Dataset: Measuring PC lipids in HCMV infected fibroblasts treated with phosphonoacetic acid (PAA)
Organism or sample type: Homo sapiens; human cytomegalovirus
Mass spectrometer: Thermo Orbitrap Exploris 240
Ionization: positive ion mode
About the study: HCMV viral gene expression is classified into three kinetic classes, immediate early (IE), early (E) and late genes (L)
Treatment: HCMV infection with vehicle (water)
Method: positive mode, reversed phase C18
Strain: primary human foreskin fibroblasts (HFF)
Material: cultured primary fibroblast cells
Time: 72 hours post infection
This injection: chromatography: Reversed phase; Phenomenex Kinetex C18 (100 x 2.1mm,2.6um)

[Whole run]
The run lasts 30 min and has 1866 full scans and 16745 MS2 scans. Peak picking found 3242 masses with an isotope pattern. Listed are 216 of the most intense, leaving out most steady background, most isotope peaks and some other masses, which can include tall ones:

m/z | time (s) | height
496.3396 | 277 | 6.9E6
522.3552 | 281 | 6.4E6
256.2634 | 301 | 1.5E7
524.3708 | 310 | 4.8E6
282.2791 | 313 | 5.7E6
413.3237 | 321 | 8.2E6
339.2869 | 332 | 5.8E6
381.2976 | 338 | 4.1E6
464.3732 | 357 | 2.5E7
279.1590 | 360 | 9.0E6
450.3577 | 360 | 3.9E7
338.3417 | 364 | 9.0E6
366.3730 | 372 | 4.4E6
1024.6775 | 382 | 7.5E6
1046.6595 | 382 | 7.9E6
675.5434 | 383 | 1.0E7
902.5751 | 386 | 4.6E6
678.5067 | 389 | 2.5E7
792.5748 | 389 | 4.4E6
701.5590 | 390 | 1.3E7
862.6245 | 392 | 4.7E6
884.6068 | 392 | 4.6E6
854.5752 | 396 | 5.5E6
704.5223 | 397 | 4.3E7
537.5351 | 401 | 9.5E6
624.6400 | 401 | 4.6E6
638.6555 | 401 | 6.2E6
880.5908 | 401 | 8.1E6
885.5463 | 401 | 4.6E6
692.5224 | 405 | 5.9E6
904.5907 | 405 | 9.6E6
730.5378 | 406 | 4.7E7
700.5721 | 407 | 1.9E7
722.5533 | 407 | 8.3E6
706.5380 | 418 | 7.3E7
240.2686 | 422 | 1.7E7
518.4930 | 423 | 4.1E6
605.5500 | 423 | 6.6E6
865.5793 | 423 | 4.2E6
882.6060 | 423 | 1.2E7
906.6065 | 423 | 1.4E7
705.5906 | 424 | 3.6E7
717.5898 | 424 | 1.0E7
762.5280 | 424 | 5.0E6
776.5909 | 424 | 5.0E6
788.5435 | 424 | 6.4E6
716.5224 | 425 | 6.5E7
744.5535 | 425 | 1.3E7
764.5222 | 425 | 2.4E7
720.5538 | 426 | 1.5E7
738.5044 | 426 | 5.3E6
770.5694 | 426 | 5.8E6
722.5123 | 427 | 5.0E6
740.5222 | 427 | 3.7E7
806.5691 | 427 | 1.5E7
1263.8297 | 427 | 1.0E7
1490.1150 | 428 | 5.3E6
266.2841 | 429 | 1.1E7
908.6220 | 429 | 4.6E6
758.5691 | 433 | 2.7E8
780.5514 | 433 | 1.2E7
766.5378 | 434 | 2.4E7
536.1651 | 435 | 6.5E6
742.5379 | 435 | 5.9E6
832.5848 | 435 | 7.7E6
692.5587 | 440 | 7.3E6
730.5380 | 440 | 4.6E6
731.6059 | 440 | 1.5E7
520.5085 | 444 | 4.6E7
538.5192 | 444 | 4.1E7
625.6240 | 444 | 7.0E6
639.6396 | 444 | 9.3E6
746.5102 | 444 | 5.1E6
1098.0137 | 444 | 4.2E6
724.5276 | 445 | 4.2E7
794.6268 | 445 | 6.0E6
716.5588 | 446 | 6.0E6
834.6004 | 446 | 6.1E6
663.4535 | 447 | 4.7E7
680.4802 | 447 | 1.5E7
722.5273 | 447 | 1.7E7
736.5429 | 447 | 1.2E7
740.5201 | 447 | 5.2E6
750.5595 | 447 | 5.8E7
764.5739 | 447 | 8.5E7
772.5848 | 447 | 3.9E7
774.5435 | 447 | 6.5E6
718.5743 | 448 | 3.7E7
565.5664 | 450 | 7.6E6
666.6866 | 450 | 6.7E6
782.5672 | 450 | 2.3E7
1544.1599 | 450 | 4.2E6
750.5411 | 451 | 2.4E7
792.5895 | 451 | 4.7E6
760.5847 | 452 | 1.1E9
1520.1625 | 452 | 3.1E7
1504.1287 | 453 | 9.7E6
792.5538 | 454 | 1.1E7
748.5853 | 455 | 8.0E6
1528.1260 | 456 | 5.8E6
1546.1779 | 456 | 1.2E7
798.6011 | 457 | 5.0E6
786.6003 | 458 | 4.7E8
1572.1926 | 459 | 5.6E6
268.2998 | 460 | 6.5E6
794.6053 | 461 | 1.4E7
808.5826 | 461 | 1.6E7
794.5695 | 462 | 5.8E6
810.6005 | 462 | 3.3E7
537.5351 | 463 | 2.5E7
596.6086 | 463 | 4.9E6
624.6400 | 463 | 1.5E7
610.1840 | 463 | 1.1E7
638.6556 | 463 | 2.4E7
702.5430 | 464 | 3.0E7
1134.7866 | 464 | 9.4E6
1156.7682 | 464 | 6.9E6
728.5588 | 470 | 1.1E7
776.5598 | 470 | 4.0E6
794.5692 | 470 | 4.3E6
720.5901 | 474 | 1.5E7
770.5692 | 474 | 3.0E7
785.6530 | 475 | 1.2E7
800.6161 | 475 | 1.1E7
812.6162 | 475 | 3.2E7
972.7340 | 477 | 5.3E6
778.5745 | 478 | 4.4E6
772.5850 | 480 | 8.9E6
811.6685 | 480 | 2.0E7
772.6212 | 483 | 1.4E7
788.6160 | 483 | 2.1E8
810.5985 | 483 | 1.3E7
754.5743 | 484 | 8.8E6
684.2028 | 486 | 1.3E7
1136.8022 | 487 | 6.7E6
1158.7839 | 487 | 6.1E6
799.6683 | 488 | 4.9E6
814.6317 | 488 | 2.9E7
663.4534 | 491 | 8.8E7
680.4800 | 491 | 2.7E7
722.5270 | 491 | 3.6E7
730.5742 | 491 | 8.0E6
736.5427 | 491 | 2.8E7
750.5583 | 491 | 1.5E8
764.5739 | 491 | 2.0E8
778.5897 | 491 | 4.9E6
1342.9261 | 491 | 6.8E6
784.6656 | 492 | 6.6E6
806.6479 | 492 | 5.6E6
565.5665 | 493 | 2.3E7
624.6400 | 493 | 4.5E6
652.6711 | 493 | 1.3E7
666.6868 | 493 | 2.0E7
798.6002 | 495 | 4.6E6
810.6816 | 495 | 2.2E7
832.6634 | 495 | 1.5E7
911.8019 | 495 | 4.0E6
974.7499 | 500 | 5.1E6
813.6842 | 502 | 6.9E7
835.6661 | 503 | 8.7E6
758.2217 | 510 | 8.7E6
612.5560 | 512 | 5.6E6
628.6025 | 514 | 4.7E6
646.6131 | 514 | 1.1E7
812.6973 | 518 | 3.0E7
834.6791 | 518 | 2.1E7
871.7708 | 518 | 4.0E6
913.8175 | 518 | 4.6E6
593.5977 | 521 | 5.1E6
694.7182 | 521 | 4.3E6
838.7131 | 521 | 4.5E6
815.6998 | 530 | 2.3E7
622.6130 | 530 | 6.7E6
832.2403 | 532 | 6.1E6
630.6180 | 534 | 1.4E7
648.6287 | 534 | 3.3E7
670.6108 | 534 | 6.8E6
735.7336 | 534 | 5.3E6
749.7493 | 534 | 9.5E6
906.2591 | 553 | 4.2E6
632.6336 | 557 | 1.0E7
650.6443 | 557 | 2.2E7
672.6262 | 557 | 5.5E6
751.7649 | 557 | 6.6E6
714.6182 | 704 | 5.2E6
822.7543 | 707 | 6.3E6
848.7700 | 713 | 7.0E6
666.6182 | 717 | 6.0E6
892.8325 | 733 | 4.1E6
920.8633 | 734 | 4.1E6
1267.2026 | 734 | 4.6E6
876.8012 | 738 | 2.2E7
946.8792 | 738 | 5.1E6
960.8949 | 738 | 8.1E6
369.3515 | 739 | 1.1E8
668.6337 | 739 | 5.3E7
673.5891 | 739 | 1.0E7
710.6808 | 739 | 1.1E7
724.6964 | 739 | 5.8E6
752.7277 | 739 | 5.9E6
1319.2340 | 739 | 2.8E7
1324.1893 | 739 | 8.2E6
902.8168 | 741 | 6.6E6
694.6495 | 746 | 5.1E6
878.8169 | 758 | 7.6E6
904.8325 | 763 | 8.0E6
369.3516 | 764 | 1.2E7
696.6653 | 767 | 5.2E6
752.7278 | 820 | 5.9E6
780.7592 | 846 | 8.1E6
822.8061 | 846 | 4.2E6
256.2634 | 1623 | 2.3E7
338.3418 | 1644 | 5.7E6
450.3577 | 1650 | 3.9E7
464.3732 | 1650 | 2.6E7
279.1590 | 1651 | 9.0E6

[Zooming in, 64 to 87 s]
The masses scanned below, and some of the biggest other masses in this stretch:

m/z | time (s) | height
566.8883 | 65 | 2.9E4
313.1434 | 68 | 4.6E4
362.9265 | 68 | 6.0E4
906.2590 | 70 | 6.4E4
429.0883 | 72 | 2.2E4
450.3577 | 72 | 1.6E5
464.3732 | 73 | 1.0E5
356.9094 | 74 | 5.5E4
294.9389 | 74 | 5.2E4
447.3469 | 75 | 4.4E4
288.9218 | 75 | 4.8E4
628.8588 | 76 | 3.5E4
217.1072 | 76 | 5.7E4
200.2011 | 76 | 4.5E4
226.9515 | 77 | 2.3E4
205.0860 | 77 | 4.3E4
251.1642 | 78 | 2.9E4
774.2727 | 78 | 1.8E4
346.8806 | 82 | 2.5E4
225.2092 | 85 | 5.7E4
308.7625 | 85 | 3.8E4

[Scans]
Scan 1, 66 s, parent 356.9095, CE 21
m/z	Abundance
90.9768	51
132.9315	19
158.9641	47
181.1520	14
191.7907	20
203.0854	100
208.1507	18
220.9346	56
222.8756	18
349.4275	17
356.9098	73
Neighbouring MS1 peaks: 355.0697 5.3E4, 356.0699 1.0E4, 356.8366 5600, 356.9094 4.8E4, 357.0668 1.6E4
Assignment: Likely inorganic or metal-containing ion.

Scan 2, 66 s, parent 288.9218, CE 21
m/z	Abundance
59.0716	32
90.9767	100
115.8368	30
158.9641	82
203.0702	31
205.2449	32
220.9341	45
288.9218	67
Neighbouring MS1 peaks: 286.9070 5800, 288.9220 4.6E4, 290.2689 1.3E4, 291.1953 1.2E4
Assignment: Likely inorganic or metal-containing ion. This scan alone may not settle the call.

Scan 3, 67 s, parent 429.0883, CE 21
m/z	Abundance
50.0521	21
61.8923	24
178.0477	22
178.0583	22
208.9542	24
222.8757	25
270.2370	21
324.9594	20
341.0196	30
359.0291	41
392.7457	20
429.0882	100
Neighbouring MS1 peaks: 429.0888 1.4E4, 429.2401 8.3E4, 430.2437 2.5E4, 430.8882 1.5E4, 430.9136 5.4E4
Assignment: Likely siloxane background ion. This scan alone may not settle the call. The spectrum may be mixed.

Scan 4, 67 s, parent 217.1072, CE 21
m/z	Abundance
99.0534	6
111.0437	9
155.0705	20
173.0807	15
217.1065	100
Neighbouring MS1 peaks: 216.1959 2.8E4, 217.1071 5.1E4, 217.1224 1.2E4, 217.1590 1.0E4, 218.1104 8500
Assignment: Tentative composition C10H17O5+. This scan alone may not settle the call.
Assigned peaks:
  217.1065 = precursor
  173.0807 = C8H13O4+ (C2H4O lost)
  155.0705 = C8H11O3+ (C2H6O2 lost)
  111.0437 = C6H7O2+

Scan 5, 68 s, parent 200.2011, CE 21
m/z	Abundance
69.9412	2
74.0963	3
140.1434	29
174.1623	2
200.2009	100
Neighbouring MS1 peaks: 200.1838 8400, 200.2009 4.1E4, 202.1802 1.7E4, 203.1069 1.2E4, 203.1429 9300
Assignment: Composition C12H26NO+; not identified further.
Assigned peaks:
  200.2009 = precursor
  140.1434 = C9H18N+ (C3H8O lost)
  74.0963 = C4H12N+

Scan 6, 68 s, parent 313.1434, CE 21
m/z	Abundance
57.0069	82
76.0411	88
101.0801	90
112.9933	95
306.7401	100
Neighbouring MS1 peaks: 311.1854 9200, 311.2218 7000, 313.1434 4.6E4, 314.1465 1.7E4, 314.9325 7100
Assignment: Tentative composition C19H21O4+. This scan alone may not settle the call. Much of the strong signal is not assigned to this ion.

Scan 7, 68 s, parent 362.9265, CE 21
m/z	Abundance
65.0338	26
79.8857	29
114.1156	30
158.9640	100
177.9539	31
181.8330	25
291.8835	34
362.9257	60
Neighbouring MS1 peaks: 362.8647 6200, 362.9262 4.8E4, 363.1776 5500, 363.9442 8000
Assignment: Likely salt cluster ion.

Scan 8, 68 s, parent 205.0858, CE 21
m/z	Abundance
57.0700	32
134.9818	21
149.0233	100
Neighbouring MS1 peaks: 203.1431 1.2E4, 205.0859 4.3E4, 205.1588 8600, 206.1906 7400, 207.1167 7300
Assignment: Composition C12H13O3+; not identified further.
Assigned peaks:
  149.0233 = C8H5O3+ (C4H8 lost)
  57.0700 = C4H9+

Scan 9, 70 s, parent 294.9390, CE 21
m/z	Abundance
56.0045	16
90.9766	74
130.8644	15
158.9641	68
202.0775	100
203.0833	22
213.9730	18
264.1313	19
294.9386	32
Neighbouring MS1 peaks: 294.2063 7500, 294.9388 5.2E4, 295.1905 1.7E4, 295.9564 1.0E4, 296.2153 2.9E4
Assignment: Likely salt cluster ion.

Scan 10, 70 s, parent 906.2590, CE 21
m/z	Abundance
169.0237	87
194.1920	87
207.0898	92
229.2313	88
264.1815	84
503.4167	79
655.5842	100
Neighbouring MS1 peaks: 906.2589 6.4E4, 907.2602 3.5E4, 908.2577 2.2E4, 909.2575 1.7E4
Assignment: Likely siloxane background ion. This scan alone may not settle the call.

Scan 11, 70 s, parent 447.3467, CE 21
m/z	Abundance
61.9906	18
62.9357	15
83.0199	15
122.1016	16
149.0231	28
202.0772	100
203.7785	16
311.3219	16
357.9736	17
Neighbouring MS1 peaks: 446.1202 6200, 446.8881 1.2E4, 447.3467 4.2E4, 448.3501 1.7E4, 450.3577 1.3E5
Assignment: Tentative composition C28H47O4+.

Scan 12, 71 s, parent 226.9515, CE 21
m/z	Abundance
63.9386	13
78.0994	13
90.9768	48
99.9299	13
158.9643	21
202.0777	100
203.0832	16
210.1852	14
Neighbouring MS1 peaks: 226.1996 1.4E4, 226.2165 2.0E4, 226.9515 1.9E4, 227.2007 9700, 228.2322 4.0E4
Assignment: Likely salt cluster ion.

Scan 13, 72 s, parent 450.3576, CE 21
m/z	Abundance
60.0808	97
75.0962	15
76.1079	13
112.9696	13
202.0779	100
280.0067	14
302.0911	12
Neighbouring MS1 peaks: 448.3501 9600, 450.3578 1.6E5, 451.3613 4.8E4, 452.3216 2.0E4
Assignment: Tentative composition C27H48NO4+.

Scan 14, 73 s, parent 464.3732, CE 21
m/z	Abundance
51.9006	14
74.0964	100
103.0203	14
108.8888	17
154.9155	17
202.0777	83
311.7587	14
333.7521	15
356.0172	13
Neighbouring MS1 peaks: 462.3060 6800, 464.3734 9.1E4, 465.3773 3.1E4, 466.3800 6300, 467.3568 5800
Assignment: Tentative composition C28H50NO4+.

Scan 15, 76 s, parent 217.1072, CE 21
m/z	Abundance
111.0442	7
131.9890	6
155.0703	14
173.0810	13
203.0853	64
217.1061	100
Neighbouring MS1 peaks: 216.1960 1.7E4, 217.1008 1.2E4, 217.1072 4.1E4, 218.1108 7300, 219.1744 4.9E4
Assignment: Tentative composition C10H17O5+. This scan alone may not settle the call.

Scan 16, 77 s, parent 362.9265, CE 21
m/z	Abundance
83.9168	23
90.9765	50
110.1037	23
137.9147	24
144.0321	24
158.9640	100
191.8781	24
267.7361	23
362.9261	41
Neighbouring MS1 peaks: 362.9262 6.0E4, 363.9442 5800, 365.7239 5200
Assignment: Likely salt cluster ion.

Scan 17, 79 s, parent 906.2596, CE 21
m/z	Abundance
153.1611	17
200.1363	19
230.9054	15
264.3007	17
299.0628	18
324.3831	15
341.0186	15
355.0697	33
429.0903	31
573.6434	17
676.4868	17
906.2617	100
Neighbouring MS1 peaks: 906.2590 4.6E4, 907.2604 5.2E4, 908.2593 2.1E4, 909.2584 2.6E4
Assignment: Likely siloxane background ion. This scan alone may not settle the call.

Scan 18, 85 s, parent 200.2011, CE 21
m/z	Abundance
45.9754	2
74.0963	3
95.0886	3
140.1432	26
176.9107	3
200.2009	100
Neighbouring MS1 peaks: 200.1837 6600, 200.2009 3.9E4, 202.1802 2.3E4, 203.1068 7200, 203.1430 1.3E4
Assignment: Composition C12H26NO+; not identified further.
Assigned peaks:
  200.2009 = precursor
  140.1432 = C9H18N+ (C3H8O lost)
  74.0963 = C4H12N+

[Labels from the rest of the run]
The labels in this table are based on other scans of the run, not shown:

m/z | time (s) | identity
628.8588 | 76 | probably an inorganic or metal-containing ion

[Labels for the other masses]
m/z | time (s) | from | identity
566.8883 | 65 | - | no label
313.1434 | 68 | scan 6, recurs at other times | tentatively C19H21O4+ (the spectrum may be mixed) (perhaps background, or a peak's tail)
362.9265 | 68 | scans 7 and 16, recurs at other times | probably a salt cluster ion (perhaps background, or a peak's tail)
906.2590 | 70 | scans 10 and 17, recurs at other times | probably a siloxane background ion (perhaps background, or a peak's tail)
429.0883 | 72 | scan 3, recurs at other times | probably a siloxane background ion (perhaps background, or a peak's tail)
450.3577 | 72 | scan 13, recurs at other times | tentatively C27H48NO4+ (perhaps background, or a peak's tail)
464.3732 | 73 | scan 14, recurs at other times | tentatively C28H50NO4+ (perhaps background, or a peak's tail)
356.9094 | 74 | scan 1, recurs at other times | probably an inorganic or metal-containing ion (perhaps background, or a peak's tail)
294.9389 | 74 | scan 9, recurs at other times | probably a salt cluster ion (perhaps background, or a peak's tail)
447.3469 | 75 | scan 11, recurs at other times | tentatively C28H47O4+ (perhaps background, or a peak's tail)
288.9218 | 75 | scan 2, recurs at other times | probably an inorganic or metal-containing ion (perhaps background, or a peak's tail)
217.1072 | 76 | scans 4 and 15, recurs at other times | tentatively C10H17O5+ (perhaps background, or a peak's tail)
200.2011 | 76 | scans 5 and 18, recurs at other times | C12H26NO+ (perhaps background, or a peak's tail)
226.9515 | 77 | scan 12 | probably a salt cluster ion
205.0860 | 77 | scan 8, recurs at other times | C12H13O3+ (perhaps background, or a peak's tail)
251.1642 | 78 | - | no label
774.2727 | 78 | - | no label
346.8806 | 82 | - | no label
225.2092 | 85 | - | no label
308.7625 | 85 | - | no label